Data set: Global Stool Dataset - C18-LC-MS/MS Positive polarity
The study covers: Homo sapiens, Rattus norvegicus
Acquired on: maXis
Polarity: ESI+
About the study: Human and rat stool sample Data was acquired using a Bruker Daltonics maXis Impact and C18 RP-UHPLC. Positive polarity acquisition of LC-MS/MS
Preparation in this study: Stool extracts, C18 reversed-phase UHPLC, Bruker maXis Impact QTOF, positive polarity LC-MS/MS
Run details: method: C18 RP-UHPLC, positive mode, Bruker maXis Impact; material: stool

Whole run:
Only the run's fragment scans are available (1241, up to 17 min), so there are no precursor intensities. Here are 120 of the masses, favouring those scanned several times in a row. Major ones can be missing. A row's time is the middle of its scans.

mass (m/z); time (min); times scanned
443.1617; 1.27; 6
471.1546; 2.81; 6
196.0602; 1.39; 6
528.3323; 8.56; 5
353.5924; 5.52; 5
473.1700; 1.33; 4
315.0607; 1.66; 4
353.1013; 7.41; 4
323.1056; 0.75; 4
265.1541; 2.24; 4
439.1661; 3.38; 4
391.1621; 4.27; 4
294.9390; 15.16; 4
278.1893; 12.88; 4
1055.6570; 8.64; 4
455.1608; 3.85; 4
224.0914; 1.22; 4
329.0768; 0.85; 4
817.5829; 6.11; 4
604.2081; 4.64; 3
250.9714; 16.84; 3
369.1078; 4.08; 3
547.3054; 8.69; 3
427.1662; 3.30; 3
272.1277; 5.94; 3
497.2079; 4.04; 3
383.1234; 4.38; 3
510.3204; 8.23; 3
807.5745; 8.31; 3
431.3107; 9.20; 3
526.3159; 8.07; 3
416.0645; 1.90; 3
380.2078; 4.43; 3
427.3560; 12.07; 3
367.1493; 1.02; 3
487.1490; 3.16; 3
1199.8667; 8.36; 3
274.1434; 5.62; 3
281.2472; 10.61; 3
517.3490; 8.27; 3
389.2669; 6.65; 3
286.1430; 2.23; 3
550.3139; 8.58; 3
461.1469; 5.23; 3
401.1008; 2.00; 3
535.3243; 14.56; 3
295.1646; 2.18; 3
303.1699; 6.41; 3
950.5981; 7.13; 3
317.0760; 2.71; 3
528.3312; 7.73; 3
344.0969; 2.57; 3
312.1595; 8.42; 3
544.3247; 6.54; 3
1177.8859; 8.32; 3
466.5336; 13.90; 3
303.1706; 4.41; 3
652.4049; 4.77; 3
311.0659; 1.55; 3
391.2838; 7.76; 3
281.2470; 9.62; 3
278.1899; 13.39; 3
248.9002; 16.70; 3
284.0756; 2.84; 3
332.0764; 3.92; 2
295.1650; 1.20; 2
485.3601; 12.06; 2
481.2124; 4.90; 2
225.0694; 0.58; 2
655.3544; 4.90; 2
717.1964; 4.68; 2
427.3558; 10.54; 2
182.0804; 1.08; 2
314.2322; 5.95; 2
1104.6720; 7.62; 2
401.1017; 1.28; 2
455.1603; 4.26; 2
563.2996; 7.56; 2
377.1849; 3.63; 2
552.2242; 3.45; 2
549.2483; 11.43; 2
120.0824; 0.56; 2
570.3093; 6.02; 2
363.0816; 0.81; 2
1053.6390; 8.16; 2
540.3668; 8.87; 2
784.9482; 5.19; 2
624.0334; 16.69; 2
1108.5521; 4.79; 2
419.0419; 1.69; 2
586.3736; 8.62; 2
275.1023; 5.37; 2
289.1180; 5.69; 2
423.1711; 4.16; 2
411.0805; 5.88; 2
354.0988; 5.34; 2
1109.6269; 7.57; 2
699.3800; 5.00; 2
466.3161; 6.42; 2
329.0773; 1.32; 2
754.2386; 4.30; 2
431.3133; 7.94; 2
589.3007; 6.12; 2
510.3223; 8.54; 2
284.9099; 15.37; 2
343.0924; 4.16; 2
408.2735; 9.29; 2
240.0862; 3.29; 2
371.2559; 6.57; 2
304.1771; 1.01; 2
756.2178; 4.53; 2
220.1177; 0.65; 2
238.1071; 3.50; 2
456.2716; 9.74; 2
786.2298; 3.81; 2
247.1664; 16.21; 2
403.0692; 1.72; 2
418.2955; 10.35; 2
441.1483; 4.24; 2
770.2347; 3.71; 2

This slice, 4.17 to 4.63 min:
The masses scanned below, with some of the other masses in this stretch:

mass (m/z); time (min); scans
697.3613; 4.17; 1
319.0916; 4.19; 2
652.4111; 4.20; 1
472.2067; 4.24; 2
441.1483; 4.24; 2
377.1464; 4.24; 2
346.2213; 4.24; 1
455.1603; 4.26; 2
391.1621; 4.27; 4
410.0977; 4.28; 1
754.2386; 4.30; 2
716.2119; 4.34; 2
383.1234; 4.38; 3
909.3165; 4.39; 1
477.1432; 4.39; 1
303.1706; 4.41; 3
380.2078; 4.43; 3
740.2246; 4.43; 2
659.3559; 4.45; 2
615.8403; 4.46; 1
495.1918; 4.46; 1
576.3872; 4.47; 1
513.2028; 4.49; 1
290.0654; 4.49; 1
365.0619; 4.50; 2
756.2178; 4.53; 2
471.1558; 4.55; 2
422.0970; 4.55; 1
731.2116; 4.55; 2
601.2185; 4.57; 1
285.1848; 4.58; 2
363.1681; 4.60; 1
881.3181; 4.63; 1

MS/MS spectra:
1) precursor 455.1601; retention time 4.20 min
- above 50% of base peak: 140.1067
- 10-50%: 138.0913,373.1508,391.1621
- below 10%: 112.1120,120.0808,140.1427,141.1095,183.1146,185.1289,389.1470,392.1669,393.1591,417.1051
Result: By mass alone: 140.1427 C9H18N+, 138.0913 C8H12NO+.

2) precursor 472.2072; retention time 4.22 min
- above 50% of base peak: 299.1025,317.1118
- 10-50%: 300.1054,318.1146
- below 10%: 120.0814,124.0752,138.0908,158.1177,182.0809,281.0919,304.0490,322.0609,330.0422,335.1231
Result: Best ion formula, uncertain: C24H30N3O7+.
Peaks:
- 335.1231 C16H19N2O6+
- 317.1118 C16H17N2O5+
- 299.1025 C16H15N2O4+
- 281.0919 C16H13N2O3+
- 182.0809 C9H12NO3+
- 158.1177 C8H16NO2+
- 138.0908 C8H12NO+
- 124.0752 C7H10NO+
- 120.0814 C8H10N+

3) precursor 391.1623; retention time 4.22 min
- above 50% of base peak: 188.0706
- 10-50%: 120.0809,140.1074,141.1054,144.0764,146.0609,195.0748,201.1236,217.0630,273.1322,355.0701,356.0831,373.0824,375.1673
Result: Best ion formula, uncertain: C21H24N2NaO4+.
Peaks:
- 273.1322 C14H20NNaO3+•
- 195.0748 C9H11N2O3+
- 188.0706 C11H10NO2+
- 140.1074 C8H14NO+
- 120.0809 C8H10N+

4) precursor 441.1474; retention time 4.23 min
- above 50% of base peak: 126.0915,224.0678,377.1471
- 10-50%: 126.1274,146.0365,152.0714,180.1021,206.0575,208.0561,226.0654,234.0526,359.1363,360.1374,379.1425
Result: By mass alone: 126.1274 C8H16N+, 126.0915 C7H12NO+.

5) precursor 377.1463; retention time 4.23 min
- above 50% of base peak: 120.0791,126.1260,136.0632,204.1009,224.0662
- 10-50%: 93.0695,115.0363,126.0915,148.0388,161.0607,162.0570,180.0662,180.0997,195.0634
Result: By mass alone: 126.0915 C7H12NO+, 93.0695 C7H9+.

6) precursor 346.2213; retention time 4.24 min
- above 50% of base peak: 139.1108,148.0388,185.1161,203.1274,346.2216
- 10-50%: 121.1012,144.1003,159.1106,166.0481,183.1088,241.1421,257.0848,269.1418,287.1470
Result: Tentatively the lipid CAR 10:1;O2 (C17H31NO6, [M+H]+). A better scan would help confirm this.
Peaks:
- 346.2216 precursor
- 287.1470 C14H23O6+ (loss of C3H9N)
- 241.1421 C13H21O4+
- 203.1274 C10H19O4+
- 185.1161 C10H17O3+
- 148.0388 C8H6NO2+
- 139.1108 C9H15O+
- 121.1012 C9H13+

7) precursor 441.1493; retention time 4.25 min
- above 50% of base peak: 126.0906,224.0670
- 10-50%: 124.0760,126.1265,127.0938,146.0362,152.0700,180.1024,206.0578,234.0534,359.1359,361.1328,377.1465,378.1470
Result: By mass alone: 126.1265 C8H16N+, 124.0760 C7H10NO+.

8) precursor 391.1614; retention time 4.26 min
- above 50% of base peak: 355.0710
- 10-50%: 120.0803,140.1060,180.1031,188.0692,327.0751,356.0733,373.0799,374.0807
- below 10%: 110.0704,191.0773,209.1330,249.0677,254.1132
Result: By mass alone: 120.0803 C8H10N+, 110.0704 C5H8N3+.

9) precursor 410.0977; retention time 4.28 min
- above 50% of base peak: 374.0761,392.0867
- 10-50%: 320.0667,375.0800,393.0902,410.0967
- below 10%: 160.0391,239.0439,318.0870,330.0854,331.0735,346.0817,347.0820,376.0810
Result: C20H16N3O7+; most likely C20H15N3O7 as [M+H]+. No structure assigned.
Peaks:
- 410.0967 precursor
- 392.0867 C20H14N3O6+ (loss of H2O)
- 374.0761 C20H12N3O5+ (loss of 2 H2O)
- 346.0817 C19H12N3O4+ (loss of CH2O2 + H2O)
- 330.0854 C19H12N3O3+ (loss of CH4O4)
- 320.0667 C17H10N3O4+ (loss of C3H6O3)
- 318.0870 C18H12N3O3+ (loss of C2H4O4)
- 239.0439 C13H7N2O3+

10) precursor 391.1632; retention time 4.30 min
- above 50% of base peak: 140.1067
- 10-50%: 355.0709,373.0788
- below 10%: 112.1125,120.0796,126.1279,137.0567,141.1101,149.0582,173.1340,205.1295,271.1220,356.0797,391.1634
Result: By mass alone: 126.1279 C8H16N+, 112.1125 C7H14N+.

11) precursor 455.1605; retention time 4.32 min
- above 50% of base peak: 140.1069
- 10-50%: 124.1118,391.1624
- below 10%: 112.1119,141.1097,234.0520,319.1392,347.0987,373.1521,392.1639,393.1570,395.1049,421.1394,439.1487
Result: By mass alone: 140.1069 C8H14NO+, 124.1118 C8H14N+.

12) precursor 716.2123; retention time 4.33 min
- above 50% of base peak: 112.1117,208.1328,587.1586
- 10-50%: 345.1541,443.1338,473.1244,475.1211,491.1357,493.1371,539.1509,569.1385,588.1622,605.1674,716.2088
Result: By mass alone: 112.1117 C7H14N+. Formula candidates: C41H34NO11+ 0.32.

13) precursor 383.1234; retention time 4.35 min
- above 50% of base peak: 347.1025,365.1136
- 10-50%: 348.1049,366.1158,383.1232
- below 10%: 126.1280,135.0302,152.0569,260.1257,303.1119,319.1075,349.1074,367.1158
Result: Best ion formula, uncertain: C20H19N2O6+.
Peaks:
- 383.1232 precursor
- 365.1136 C20H17N2O5+ (loss of H2O)
- 347.1025 C20H15N2O4+ (loss of 2 H2O)

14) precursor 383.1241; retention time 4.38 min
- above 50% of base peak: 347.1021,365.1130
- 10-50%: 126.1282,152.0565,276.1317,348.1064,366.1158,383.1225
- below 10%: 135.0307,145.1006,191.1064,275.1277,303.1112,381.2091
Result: Best ion formula, uncertain: C20H19N2O6+.
Peaks:
- 383.1225 precursor
- 365.1130 C20H17N2O5+ (loss of H2O)
- 347.1021 C20H15N2O4+ (loss of 2 H2O)
- 191.1064 C12H15O2+
- 145.1006 C11H13+

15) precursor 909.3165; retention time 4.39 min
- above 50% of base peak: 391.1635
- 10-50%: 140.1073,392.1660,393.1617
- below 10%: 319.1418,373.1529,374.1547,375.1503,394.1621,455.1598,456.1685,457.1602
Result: Best ion formula, uncertain: C44H47Cl2N12O6+. This ion alone may not settle the call.
Peaks:
- 140.1073 C8H14NO+

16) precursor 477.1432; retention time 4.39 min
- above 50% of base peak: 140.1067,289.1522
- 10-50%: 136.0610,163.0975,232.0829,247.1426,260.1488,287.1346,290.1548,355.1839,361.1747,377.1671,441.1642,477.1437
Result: Mass differences fit HCl to 441.1642. By mass alone: 140.1067 C8H14NO+.

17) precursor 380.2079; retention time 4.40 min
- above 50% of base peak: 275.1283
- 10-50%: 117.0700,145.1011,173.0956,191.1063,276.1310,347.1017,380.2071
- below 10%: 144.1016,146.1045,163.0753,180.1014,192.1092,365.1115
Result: The ion is C20H30NO6+. Likely class: Fatty Acyls.
Peaks:
- 380.2071 precursor
- 275.1283 C16H19O4+
- 191.1063 C12H15O2+
- 180.1014 C10H14NO2+
- 173.0956 C12H13O+
- 163.0753 C10H11O2+
- 145.1011 C11H13+
- 144.1016 C7H14NO2+
- 117.0700 C9H9+

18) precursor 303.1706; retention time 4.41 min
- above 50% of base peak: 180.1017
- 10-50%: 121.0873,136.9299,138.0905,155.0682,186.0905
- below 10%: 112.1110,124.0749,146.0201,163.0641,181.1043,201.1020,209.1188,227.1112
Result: C17H23N2O3+; most likely C17H22N2O3 as [M+H]+. No structure assigned. A better scan would help confirm this.
Peaks:
- 201.1020 C12H13N2O+
- 186.0905 C12H12NO+
- 180.1017 C10H14NO2+
- 138.0905 C8H12NO+
- 124.0749 C7H10NO+
- 112.1110 C7H14N+

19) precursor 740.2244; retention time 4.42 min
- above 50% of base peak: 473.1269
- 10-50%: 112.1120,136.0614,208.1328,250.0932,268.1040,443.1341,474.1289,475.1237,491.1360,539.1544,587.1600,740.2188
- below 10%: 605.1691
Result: C27H44ClN7O11PS+; most likely C27H43ClN7O11PS as [M+H]+. No structure assigned.
Ranked candidates for C27H43ClN7O11PS [M+H]+:
- CCC1CCNC(C(=O)NC(C(C)Cl)C2OC(SC)C(O)C(OP(=O)(O)OCC3OC(n4cnc5c(N)ncnc54)C(O)C3O)C2O)C1: 0.49
- not listed: 0.51
Peaks:
- 740.2188 precursor
- 136.0614 C5H6N5+
- 112.1120 C7H14N+

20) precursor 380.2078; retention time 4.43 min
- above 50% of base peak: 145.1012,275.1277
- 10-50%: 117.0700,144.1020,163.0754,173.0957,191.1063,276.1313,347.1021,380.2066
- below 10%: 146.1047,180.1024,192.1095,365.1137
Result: By mass alone: 145.1012 C11H13+, 144.1020 C7H14NO2+, 117.0700 C9H9+.

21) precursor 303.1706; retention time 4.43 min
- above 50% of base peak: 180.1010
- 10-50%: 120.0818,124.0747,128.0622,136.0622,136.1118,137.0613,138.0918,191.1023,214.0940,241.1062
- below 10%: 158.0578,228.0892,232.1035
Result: Best ion formula, uncertain: C17H23N2O3+.
Peaks:
- 180.1010 C10H14NO2+
- 138.0918 C8H12NO+
- 136.1118 C9H14N+
- 136.0622 C7H8N2O+•
- 128.0622 C10H8+•
- 124.0747 C7H10NO+

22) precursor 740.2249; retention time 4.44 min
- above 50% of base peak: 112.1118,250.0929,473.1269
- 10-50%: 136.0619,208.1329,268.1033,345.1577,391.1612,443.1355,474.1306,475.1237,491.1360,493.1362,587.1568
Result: C27H44ClN7O11PS+; most likely C27H43ClN7O11PS as [M+H]+. No structure assigned.
Ranked candidates for C27H43ClN7O11PS [M+H]+:
- CCC1CCNC(C(=O)NC(C(C)Cl)C2OC(SC)C(O)C(OP(=O)(O)OCC3OC(n4cnc5c(N)ncnc54)C(O)C3O)C2O)C1: 0.49
- not listed: 0.51
Peaks:
- 136.0619 C5H6N5+
- 112.1118 C7H14N+

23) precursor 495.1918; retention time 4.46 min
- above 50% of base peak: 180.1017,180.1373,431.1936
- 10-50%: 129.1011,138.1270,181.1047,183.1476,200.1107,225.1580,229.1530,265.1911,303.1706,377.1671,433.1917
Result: By mass alone: 138.1270 C9H16N+.

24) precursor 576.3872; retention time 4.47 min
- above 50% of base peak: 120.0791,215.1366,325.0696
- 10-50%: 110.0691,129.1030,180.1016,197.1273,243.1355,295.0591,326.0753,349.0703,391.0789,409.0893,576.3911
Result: No annotation.

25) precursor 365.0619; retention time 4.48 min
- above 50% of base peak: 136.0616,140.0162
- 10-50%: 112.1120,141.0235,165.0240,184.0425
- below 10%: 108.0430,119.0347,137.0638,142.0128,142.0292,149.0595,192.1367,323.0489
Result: C16H17N2O4S2+; most likely C16H16N2O4S2 as [M+H]+. No structure assigned. Likely class: Benzene and substituted derivatives.
Peaks:
- 184.0425 C8H10NO2S+
- 165.0240 C8H7NOS+•
- 149.0595 C9H9O2+
- 141.0235 C6H7NOS+•
- 140.0162 C6H6NOS+

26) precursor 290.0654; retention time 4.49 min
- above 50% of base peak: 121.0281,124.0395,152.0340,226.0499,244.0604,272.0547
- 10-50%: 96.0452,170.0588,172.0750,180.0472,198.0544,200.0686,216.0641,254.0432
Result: C14H12NO6+; most likely C14H11NO6 as [M+H]+. No structure assigned.
Peaks:
- 272.0547 C14H10NO5+ (loss of H2O)
- 254.0432 C14H8NO4+ (loss of 2 H2O)
- 244.0604 C13H10NO4+ (loss of CH2O2)
- 226.0499 C13H8NO3+ (loss of CH2O2 + H2O)
- 216.0641 C12H10NO3+ (loss of C2H2O3)
- 198.0544 C12H8NO2+ (loss of C2H4O4)
- 172.0750 C11H10NO+
- 170.0588 C11H8NO+
- 152.0340 C7H6NO3+
- 124.0395 C6H6NO2+
- 121.0281 C7H5O2+

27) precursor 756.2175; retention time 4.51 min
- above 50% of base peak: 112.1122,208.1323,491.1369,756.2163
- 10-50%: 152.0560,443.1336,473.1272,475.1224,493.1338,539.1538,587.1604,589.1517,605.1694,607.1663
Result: By mass alone: 112.1122 C7H14N+.

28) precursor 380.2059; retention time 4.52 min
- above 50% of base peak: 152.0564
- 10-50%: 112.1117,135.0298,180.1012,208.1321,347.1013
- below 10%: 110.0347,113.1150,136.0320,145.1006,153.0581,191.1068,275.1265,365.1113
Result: The ion is C20H30NO6+. A better scan would help confirm this.

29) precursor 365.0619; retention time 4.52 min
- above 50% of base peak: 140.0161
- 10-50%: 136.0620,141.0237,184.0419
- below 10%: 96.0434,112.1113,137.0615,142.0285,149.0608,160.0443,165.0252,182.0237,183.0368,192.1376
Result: C16H17N2O4S2+; most likely C16H16N2O4S2 as [M+H]+. No structure assigned.
Peaks:
- 184.0419 C8H10NO2S+
- 141.0237 C6H7NOS+•
- 140.0161 C6H6NOS+
- 136.0620 C7H8N2O+•
- 96.0434 C5H6NO+

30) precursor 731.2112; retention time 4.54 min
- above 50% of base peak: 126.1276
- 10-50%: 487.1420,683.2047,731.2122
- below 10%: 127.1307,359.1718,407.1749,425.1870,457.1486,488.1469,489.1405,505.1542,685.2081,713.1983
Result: Mass differences fit CH4S to 683.2047. By mass alone: 126.1276 C8H16N+.

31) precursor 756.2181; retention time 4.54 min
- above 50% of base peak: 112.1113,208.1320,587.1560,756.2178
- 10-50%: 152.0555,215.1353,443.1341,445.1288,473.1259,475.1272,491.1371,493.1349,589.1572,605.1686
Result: By mass alone: 112.1113 C7H14N+.

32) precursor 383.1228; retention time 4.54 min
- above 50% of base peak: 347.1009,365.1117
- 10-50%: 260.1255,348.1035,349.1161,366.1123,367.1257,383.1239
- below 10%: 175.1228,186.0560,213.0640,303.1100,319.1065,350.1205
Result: Best ion formula, uncertain: C20H19N2O6+.
Peaks:
- 383.1239 precursor
- 365.1117 C20H17N2O5+ (loss of H2O)
- 347.1009 C20H15N2O4+ (loss of 2 H2O)
- 319.1065 C19H15N2O3+ (loss of CH2O2 + H2O)

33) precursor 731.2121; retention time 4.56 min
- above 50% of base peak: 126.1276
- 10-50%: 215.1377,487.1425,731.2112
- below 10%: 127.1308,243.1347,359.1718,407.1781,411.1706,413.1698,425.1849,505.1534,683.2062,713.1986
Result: By mass alone: 126.1276 C8H16N+. Formula candidates: C30H39N2O19+ 0.20.

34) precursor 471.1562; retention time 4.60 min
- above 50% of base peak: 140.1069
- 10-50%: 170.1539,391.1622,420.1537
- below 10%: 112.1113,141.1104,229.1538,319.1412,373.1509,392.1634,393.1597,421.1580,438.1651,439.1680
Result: By mass alone: 170.1539 C10H20NO+, 140.1069 C8H14NO+.

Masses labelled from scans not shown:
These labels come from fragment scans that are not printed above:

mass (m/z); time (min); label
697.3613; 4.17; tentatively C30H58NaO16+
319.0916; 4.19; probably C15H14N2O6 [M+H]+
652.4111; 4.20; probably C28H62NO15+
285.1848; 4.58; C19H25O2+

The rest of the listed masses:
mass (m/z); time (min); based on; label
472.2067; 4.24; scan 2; tentatively C24H30N3O7+
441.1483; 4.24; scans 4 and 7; unlabelled
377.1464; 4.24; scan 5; unlabelled
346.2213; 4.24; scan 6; tentatively CAR 10:1;O2, C17H31NO6 [M+H]+
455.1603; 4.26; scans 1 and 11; unlabelled
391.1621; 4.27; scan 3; tentatively C21H24N2NaO4+
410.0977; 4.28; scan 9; probably C20H15N3O7 [M+H]+
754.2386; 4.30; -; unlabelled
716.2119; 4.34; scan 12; unlabelled
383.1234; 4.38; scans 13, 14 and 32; tentatively C20H19N2O6+
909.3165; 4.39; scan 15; tentatively C44H47Cl2N12O6+
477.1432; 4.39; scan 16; unlabelled
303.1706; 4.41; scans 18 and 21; probably C17H22N2O3 [M+H]+
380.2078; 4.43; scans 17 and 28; C20H30NO6+
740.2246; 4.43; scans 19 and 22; probably C27H43ClN7O11PS [M+H]+
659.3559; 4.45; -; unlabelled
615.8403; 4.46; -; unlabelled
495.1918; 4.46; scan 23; unlabelled
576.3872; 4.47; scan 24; unlabelled
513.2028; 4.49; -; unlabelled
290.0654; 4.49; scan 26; probably C14H11NO6 [M+H]+
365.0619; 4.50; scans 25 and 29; probably C16H16N2O4S2 [M+H]+
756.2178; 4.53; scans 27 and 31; unlabelled
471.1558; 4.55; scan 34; unlabelled
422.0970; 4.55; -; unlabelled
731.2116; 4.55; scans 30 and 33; unlabelled
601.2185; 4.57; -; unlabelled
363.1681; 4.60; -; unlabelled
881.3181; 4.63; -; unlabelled